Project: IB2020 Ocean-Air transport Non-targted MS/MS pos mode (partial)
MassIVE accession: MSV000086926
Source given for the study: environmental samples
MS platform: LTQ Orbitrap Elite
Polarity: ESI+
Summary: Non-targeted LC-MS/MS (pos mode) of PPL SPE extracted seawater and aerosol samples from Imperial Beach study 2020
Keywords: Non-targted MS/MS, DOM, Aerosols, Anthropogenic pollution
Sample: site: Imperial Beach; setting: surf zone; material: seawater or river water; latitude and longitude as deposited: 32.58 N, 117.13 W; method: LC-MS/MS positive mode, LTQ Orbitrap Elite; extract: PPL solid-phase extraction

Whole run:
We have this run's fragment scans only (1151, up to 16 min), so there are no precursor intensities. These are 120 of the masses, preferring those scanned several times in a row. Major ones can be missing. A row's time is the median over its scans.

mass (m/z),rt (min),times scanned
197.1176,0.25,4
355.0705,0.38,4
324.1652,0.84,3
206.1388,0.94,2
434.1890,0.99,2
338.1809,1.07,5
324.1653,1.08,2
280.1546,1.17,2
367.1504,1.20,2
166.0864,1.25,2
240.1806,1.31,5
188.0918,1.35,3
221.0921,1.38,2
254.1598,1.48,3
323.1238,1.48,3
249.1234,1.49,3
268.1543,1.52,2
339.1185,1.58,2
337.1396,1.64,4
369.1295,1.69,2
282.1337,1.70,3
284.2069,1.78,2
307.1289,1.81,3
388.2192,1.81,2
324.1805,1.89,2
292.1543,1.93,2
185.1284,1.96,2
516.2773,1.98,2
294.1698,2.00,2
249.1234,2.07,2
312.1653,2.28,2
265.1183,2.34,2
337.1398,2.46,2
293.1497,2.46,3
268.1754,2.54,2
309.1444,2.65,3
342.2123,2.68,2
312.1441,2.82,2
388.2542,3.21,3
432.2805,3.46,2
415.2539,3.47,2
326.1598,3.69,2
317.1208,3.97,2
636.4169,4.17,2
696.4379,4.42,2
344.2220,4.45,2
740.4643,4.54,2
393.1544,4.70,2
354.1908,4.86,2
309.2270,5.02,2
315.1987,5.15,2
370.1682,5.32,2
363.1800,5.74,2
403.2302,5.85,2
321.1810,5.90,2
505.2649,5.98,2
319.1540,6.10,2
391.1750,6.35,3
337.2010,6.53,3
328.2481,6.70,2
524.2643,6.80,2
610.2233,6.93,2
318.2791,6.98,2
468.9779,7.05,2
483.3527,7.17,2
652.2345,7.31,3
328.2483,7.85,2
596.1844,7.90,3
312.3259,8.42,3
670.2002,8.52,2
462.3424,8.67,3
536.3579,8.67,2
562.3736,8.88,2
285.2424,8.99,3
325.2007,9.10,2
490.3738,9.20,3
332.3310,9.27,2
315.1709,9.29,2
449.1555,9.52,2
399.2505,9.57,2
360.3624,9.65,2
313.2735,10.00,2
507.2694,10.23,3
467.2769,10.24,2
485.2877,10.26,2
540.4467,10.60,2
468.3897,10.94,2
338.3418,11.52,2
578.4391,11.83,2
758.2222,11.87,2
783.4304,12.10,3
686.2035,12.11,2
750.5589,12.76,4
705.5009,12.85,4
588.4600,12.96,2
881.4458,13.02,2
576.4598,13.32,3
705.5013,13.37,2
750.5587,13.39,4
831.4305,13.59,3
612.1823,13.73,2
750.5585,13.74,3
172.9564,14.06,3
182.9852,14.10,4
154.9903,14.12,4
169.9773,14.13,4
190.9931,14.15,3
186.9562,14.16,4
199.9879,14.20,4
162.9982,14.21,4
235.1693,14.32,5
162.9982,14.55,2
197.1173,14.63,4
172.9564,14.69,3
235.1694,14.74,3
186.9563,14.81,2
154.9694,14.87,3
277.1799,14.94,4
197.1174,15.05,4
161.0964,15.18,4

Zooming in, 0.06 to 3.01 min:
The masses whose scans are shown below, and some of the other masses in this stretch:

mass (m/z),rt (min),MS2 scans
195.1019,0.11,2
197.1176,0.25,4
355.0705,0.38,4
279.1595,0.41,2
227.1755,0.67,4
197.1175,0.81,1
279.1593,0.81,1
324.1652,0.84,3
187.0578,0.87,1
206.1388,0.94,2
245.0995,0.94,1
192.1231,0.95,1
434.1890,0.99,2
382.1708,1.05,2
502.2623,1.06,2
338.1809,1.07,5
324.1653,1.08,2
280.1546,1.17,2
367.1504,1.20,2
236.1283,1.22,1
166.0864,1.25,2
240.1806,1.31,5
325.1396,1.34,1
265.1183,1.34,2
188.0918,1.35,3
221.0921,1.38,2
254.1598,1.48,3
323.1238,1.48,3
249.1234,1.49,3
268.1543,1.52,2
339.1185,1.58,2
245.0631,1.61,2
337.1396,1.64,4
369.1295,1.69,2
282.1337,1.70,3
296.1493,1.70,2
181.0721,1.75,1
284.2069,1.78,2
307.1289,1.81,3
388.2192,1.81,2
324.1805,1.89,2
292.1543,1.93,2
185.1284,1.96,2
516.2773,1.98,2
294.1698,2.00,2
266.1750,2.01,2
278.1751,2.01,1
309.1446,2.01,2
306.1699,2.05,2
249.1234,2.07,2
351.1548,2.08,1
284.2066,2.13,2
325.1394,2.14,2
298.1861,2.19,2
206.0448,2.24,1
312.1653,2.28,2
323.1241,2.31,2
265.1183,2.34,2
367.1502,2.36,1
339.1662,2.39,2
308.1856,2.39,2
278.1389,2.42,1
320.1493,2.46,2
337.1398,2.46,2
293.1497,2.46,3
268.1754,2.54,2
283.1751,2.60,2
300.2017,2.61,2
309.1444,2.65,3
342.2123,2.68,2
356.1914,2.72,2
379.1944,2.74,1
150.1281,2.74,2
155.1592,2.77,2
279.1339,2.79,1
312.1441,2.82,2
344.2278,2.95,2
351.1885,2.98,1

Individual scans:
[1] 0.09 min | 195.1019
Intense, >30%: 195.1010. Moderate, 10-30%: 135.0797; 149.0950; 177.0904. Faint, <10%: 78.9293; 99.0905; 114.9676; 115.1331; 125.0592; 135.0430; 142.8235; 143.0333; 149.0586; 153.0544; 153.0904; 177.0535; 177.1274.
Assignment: C11H15O3+; most likely C11H14O3 as [M+H]+. No structure assigned.
Peaks: 195.1010 precursor; 177.0904 C11H13O2+ (loss of H2O); 153.0904 C9H13O2+ (loss of C2H2O); 153.0544 C8H9O3+ (loss of C3H6); 149.0950 C10H13O+ (loss of CH2O2); 149.0586 C9H9O2+ (loss of C2H6O); 135.0797 C9H11O+ (loss of C2H4O2); 135.0430 C8H7O2+ (loss of C3H8O); 125.0592 C7H9O2+ (loss of C4H6O)

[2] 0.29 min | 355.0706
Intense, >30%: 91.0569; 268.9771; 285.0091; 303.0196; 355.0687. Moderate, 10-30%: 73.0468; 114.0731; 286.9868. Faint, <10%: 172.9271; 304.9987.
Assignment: Reads as siloxane background ion. A better scan would help confirm this.

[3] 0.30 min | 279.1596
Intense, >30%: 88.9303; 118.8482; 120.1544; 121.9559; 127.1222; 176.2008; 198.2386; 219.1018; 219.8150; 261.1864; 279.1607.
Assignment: The ion is C16H23O4+. A better scan would help confirm this.

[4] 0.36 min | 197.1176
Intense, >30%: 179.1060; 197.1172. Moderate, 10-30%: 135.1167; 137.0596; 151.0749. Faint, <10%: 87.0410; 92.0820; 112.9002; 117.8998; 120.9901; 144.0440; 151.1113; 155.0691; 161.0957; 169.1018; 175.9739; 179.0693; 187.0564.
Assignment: Tentatively Loliolide, CC1(C)CC(O)CC2(C)OC(=O)C=C12 (C11H16O3, [M+H]+). A better scan would help confirm this.
Possible structures for C11H16O3 [M+H]+ (probability): Loliolide, CC1(C)CC(O)CC2(C)OC(=O)C=C12 (0.63); other (0.37)
Peaks: 197.1172 precursor; 179.1060 C11H15O2+ (loss of H2O); 161.0957 C11H13O+ (loss of 2 H2O); 155.0691 C8H11O3+ (loss of C3H6); 151.1113 C10H15O+ (loss of CH2O2); 151.0749 C9H11O2+ (loss of C2H6O); 137.0596 C8H9O2+ (loss of C3H8O); 135.1167 C10H15+ (loss of CH2O3)

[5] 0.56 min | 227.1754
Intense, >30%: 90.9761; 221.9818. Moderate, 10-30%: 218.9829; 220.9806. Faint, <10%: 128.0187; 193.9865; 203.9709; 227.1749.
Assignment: The ion is C12H23N2O2+. A better scan would help confirm this. Much of the strong signal is not assigned to this ion.

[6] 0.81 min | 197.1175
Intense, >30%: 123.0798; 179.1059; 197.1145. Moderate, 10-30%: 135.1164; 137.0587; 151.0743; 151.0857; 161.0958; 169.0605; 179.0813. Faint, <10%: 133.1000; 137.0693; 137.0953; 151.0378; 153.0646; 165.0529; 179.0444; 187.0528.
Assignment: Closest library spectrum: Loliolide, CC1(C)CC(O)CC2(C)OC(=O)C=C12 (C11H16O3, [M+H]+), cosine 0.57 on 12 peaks; too weak to name it. Ranked ion formulas (unconfirmed): C11H17O3+ 0.92. The first would be C11H16O3 as [M+H]+. Assuming C11H17O3+: fragment formulas: 179.1059 C11H15O2+, 161.0958 C11H13O+, 151.0743 C9H11O2+, 137.0953 C9H13O+, 137.0587 C8H9O2+, 135.1164 C10H15+, 133.1000 C10H13+, 123.0798 C8H11O+. Precursor loses H2O to 179.1059, 2 H2O to 161.0958, C2H6O to 151.0743, C2H4O2 to 137.0953.

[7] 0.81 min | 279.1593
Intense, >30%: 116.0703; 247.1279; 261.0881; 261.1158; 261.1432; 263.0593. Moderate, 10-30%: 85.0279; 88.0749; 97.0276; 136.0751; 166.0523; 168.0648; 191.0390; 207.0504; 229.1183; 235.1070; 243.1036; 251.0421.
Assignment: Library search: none. No formula scored well. By mass alone: 116.0703 C5H10NO2+, 97.0276 C5H5O2+, 85.0279 C4H5O2+.

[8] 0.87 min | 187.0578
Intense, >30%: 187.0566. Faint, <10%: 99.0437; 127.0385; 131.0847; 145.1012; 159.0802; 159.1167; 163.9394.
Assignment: Reads as inorganic or metal-containing ion. A better scan would help confirm this.

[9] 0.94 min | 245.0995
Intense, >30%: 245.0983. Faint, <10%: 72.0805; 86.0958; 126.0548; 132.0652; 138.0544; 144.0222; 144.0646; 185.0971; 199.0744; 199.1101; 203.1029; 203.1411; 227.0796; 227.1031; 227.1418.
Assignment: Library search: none. No formula scored well. By mass alone: 138.0544 C7H8NO2+, 126.0548 C6H8NO2+, 86.0958 C5H12N+, 72.0805 C4H10N+.

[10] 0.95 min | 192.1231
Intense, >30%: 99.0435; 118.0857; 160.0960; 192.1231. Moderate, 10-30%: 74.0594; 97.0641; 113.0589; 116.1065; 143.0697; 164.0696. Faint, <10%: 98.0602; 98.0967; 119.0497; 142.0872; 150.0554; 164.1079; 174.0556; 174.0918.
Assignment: C8H18NO4+; most likely C8H17NO4 as [M+H]+. No structure assigned.
Peaks: 192.1231 precursor; 160.0960 C7H14NO3+ (loss of CH4O); 143.0697 C7H11O3+; 118.0857 C5H12NO2+ (loss of C3H6O2); 116.1065 C6H14NO+ (loss of C2H4O3); 113.0589 C6H9O2+; 99.0435 C5H7O2+; 98.0967 C6H12N+ (loss of C2H6O4); 98.0602 C5H8NO+; 97.0641 C6H9O+; 74.0594 C3H8NO+

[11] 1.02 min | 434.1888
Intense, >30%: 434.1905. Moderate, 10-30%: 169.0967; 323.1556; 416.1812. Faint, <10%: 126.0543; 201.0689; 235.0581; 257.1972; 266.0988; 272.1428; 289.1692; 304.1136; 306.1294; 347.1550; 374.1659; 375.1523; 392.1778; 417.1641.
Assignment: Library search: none. No formula scored well. Precursor loses C2H2O to 392.1778, C2H4O2 to 374.1659. By mass alone: 169.0967 C8H13N2O2+, 126.0543 C6H8NO2+.

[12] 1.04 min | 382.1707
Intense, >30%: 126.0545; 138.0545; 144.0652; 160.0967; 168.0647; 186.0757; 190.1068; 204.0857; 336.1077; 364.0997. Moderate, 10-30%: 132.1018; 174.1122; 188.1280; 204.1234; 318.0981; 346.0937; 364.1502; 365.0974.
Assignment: C15H28NO10+; most likely C15H27NO10 as [M+H]+. No structure assigned.
Possible structures for C15H27NO10 [M+H]+ (probability): alpha-Fucp-(1->3)-GlcpNAcOMe, COC1OC(CO)C(O)C(OC2OC(C)C(O)C(O)C2O)C1NC(C)=O (0.10); COC1OC(CO)C(OC2OC(C)C(O)C(O)C2O)C(O)C1NC(C)=O (0.04); other (0.86)
Peaks: 204.1234 C9H18NO4+; 204.0857 C8H14NO5+; 190.1068 C8H16NO4+; 188.1280 C9H18NO3+; 186.0757 C8H12NO4+; 174.1122 C8H16NO3+; 168.0647 C8H10NO3+; 160.0967 C7H14NO3+; 144.0652 C6H10NO3+; 138.0545 C7H8NO2+; 132.1018 C6H14NO2+; 126.0545 C6H8NO2+

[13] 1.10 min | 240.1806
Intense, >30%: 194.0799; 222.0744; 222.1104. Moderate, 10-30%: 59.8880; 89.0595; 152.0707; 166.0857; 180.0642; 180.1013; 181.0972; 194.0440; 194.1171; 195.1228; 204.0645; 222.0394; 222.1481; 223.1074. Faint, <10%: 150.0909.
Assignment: The ion is C10H26NO5+. A better scan would help confirm this.

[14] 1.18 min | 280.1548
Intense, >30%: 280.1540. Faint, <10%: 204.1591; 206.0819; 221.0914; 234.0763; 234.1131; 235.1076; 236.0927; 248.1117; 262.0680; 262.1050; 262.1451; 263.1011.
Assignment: Tentative composition C15H22NO4+. A better scan would help confirm this.

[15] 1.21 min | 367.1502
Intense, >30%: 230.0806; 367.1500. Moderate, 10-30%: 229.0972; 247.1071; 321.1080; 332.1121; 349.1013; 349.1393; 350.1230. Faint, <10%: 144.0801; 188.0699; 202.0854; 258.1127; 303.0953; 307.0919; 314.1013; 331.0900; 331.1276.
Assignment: Tentatively Tryptophan 2-C-mannoside, NC(Cc1c(C2OC(CO)C(O)C(O)C2O)[nH]c2ccccc12)C(=O)O (C17H22N2O7, [M+H]+).
Possible structures for C17H22N2O7 [M+H]+ (probability): Tryptophan 2-C-mannoside, NC(Cc1c(C2OC(CO)C(O)C(O)C2O)[nH]c2ccccc12)C(=O)O (0.59); O=C(O)C1Cc2c([nH]c3ccccc23)C(C(O)C(O)C(O)C(O)CO)N1 (0.10); 1-beta-D-Glucopyranosyl-L-tryptophan, NC(Cc1cn(C2OC(CO)C(O)C(O)C2O)c2ccccc12)C(=O)O (0.06); other (0.25)
Peaks: 367.1500 precursor; 350.1230 C17H20NO7+ (loss of NH3); 349.1393 C17H21N2O6+ (loss of H2O); 332.1121 C17H18NO6+ (loss of H2O + NH3); 331.1276 C17H19N2O5+ (loss of 2 H2O); 321.1080 C15H17N2O6+ (loss of C2H6O); 314.1013 C17H16NO5+ (loss of 2 H2O + NH3); 307.0919 C14H15N2O6+ (loss of C3H8O); 258.1127 C15H16NO3+; 247.1071 C13H15N2O3+; 230.0806 C13H12NO3+; 229.0972 C13H13N2O2+; 202.0854 C12H12NO2+; 188.0699 C11H10NO2+; 144.0801 C10H10N+

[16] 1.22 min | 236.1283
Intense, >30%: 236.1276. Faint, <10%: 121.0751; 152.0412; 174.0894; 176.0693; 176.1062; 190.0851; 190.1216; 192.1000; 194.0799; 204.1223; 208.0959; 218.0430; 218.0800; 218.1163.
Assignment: Tentative composition C13H18NO3+.

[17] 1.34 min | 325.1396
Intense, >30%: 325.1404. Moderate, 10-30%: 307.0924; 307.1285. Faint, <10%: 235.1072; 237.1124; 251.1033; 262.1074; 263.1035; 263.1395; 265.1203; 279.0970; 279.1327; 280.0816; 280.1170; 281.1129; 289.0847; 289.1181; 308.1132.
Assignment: C15H21N2O6+; most likely C15H20N2O6 as [M+H]+. No structure assigned.
Peaks: 325.1404 precursor; 307.1285 C15H19N2O5+ (loss of H2O); 289.1181 C15H17N2O4+ (loss of 2 H2O); 281.1129 C13H17N2O5+ (loss of C2H4O); 280.1170 C14H18NO5+ (loss of CH3NO); 280.0816 C13H14NO6+ (loss of C2H7N); 279.1327 C14H19N2O4+ (loss of CH2O2); 279.0970 C13H15N2O5+ (loss of C2H6O); 262.1074 C14H16NO4+ (loss of CH5NO2); 237.1124 C13H17O4+ (loss of C2H4N2O2); 235.1072 C12H15N2O3+ (loss of C3H6O3)

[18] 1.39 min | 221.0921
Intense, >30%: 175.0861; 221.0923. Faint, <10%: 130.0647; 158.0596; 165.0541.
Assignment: Tentatively Oxindolylalanine, NC(CC1C(=O)Nc2ccccc21)C(=O)O (C11H12N2O3, [M+H]+).
Possible structures for C11H12N2O3 [M+H]+ (probability): Oxindolylalanine, NC(CC1C(=O)Nc2ccccc21)C(=O)O (0.63); O=C(O)C1CC2c3ccccc3NOC2N1 (0.04); 2-(3-amino-2-oxo-3,4-dihydro-1H-quinolin-4-yl)acetic acid, NC1C(=O)Nc2ccccc2C1CC(=O)O (0.04); O=C(O)C1CC2(O)c3ccccc3NC2N1 (0.03); other (0.26)
Peaks: 221.0923 precursor; 175.0861 C10H11N2O+ (loss of CH2O2); 165.0541 C9H9O3+ (loss of C2H4N2); 158.0596 C10H8NO+ (loss of CH5NO2); 130.0647 C9H8N+ (loss of C2H5NO3)

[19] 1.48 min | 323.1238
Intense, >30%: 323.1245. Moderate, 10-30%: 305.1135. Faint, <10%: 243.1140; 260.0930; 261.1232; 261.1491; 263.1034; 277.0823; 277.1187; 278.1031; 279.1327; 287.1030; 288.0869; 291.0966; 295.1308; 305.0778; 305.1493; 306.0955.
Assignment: The ion is C15H19N2O6+.

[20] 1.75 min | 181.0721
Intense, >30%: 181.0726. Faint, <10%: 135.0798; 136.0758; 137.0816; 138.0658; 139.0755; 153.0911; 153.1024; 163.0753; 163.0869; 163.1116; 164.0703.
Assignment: Likely Theobromine, Cn1cnc2c1c(=O)[nH]c(=O)n2C (C7H8N4O2, [M+H]+).

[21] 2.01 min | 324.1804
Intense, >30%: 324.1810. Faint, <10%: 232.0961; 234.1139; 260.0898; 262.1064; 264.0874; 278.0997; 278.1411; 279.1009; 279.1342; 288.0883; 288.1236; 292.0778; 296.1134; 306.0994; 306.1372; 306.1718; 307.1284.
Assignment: Tentative composition C17H26NO5+. Another ion of the same compound would help confirm this.

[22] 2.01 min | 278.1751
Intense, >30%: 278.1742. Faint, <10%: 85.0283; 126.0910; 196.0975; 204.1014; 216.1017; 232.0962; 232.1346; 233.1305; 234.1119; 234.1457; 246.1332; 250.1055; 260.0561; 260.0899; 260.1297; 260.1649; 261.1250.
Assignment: Tentative composition C16H24NO3+. This spectrum alone may not be enough to confirm it.

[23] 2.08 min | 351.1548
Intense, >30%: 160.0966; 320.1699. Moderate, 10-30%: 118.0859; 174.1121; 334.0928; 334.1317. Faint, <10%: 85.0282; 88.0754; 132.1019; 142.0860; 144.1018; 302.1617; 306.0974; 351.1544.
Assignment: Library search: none. No formula scored well. By mass alone: 174.1121 C8H16NO3+, 160.0966 C7H14NO3+, 144.1018 C7H14NO2+, 142.0860 C7H12NO2+, 132.1019 C6H14NO2+, 118.0859 C5H12NO2+, 88.0754 C4H10NO+.

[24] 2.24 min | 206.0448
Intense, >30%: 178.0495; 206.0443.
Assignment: Tentatively xanthurenic acid, O=C(O)c1cc(O)c2cccc(O)c2n1 (C10H7NO4, [M+H]+).
Possible structures for C10H7NO4 [M+H]+ (probability): xanthurenic acid, O=C(O)c1cc(O)c2cccc(O)c2n1 (0.58); 6-hydroxykynurenic acid, O=C(O)c1cc(=O)c2cc(O)ccc2[nH]1 (0.05); other (0.37)
Peaks: 206.0443 precursor; 178.0495 C9H8NO3+ (loss of CO)

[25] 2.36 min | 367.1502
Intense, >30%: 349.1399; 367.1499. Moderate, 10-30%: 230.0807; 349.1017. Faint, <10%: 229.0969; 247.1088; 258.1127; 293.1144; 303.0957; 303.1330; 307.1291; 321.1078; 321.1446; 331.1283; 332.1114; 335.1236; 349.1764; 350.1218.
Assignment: The ion is C17H23N2O7+. A better scan would help confirm this.

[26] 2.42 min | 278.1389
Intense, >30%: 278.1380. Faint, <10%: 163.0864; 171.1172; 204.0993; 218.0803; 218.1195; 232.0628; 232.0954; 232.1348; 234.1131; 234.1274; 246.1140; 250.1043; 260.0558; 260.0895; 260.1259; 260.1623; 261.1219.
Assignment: Tentative composition C15H20NO4+. Another ion of the same compound would help confirm this.

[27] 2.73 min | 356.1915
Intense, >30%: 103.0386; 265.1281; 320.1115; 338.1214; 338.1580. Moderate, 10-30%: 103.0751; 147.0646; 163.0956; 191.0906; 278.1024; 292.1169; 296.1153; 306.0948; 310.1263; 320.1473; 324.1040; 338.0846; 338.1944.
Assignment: C14H30NO9+; most likely C14H26O9 as [M+NH4]+. No structure assigned.

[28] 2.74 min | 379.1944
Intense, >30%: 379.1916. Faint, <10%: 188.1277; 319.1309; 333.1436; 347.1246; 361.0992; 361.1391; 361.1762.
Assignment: The ion is C15H32NaO9+. Another ion of the same compound would help confirm this.

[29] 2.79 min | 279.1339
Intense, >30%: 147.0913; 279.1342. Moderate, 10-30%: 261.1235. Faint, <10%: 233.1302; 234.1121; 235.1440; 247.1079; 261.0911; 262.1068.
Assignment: Tentatively alpha-ribazole, Cc1cc2ncn(C3OC(CO)C(O)C3O)c2cc1C or a related isomer (C14H18N2O4, [M+H]+). Class: Nucleoside and nucleotide analogues.
Possible structures for C14H18N2O4 [M+H]+ (probability): alpha-ribazole, Cc1cc2ncn(C3OC(CO)C(O)C3O)c2cc1C (0.47); other (0.53)
Peaks: 279.1342 precursor; 262.1068 C14H16NO4+ (loss of NH3); 261.1235 C14H17N2O3+ (loss of H2O); 247.1079 C13H15N2O3+ (loss of CH4O); 235.1440 C13H19N2O2+ (loss of CO2); 234.1121 C13H16NO3+ (loss of CH3NO); 147.0913 C9H11N2+

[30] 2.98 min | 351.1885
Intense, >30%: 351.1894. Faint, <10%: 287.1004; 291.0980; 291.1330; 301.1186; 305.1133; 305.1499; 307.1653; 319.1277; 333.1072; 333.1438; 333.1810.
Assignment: Tentative composition C16H28N2NaO5+. Another ion of the same compound would help confirm this.

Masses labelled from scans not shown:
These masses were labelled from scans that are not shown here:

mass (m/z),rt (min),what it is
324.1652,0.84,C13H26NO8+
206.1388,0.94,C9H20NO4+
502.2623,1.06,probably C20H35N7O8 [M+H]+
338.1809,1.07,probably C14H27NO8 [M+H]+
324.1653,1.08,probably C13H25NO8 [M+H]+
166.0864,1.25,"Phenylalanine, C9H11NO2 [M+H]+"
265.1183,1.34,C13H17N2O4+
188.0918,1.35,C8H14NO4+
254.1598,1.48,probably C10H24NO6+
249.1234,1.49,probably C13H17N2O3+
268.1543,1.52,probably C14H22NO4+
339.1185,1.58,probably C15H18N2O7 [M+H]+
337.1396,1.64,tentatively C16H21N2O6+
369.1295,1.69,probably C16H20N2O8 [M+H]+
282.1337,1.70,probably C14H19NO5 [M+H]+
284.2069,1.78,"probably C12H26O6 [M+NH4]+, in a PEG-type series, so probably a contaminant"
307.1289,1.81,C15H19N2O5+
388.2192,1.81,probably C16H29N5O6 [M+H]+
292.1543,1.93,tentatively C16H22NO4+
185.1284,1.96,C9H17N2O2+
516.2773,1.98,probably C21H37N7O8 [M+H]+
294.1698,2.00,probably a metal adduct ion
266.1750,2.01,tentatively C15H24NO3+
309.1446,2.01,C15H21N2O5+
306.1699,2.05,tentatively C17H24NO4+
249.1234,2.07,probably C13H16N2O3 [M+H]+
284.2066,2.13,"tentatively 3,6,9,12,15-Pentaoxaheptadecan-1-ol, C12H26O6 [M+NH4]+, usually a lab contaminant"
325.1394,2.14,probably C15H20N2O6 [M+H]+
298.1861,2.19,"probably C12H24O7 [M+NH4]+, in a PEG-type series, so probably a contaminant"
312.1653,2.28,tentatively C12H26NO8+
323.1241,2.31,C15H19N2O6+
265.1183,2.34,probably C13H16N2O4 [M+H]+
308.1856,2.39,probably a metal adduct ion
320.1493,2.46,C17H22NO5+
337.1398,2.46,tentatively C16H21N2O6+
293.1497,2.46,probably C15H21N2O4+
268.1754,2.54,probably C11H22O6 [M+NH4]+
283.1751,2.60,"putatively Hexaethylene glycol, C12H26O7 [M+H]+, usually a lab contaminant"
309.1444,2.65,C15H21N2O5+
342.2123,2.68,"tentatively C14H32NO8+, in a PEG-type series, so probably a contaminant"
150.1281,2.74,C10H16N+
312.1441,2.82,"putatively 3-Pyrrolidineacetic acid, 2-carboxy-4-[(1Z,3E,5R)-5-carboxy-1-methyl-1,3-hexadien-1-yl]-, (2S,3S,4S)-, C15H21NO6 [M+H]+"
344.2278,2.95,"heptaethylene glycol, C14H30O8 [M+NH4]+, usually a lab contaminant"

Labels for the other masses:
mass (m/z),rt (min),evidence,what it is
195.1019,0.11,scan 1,probably C11H14O3 [M+H]+
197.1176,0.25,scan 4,"tentatively Loliolide, C11H16O3 [M+H]+"
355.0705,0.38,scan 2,probably a siloxane background ion
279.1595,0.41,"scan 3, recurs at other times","probably C16H23O4+ (perhaps background, or a peak's tail)"
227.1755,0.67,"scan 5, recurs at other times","probably C12H23N2O2+ (the spectrum may be mixed) (perhaps background, or a peak's tail)"
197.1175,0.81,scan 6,unlabelled
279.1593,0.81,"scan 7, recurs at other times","unlabelled (perhaps background, or a peak's tail)"
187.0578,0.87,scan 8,probably an inorganic or metal-containing ion
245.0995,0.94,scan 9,unlabelled
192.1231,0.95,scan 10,probably C8H17NO4 [M+H]+
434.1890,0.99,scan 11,unlabelled
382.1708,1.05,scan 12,probably C15H27NO10 [M+H]+
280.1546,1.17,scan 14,tentatively C15H22NO4+
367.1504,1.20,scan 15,"tentatively Tryptophan 2-C-mannoside, C17H22N2O7 [M+H]+"
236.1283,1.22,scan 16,tentatively C13H18NO3+
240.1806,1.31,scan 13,"probably C10H26NO5+, in a PEG-type series, so probably a contaminant"
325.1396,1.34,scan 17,probably C15H20N2O6 [M+H]+
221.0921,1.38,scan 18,"tentatively Oxindolylalanine, C11H12N2O3 [M+H]+"
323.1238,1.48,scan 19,probably C15H19N2O6+
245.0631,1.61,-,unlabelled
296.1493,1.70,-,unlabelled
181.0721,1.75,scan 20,"likely Theobromine, C7H8N4O2 [M+H]+"
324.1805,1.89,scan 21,tentatively C17H26NO5+
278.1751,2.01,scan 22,tentatively C16H24NO3+
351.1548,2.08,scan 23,unlabelled
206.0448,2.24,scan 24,"tentatively xanthurenic acid, C10H7NO4 [M+H]+"
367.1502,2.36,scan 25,probably C17H23N2O7+
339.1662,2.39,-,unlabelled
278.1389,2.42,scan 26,tentatively C15H20NO4+
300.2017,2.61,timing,"probably [M+NH4]+ of the molecule that gives 283.1751 (putatively Hexaethylene glycol), usually a lab contaminant"
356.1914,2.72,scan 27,probably C14H26O9 [M+NH4]+
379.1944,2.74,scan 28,probably C15H32NaO9+
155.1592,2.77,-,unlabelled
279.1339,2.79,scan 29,"tentatively alpha-ribazole or an isomer, C14H18N2O4 [M+H]+"
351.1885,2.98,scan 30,tentatively C16H28N2NaO5+

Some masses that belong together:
- At 2.60 min, 2 masses probably come from one molecule, putatively Hexaethylene glycol (C12H26O7), usually a lab contaminant: 283.1751 [M+H]+ and 300.2017 [M+NH4]+.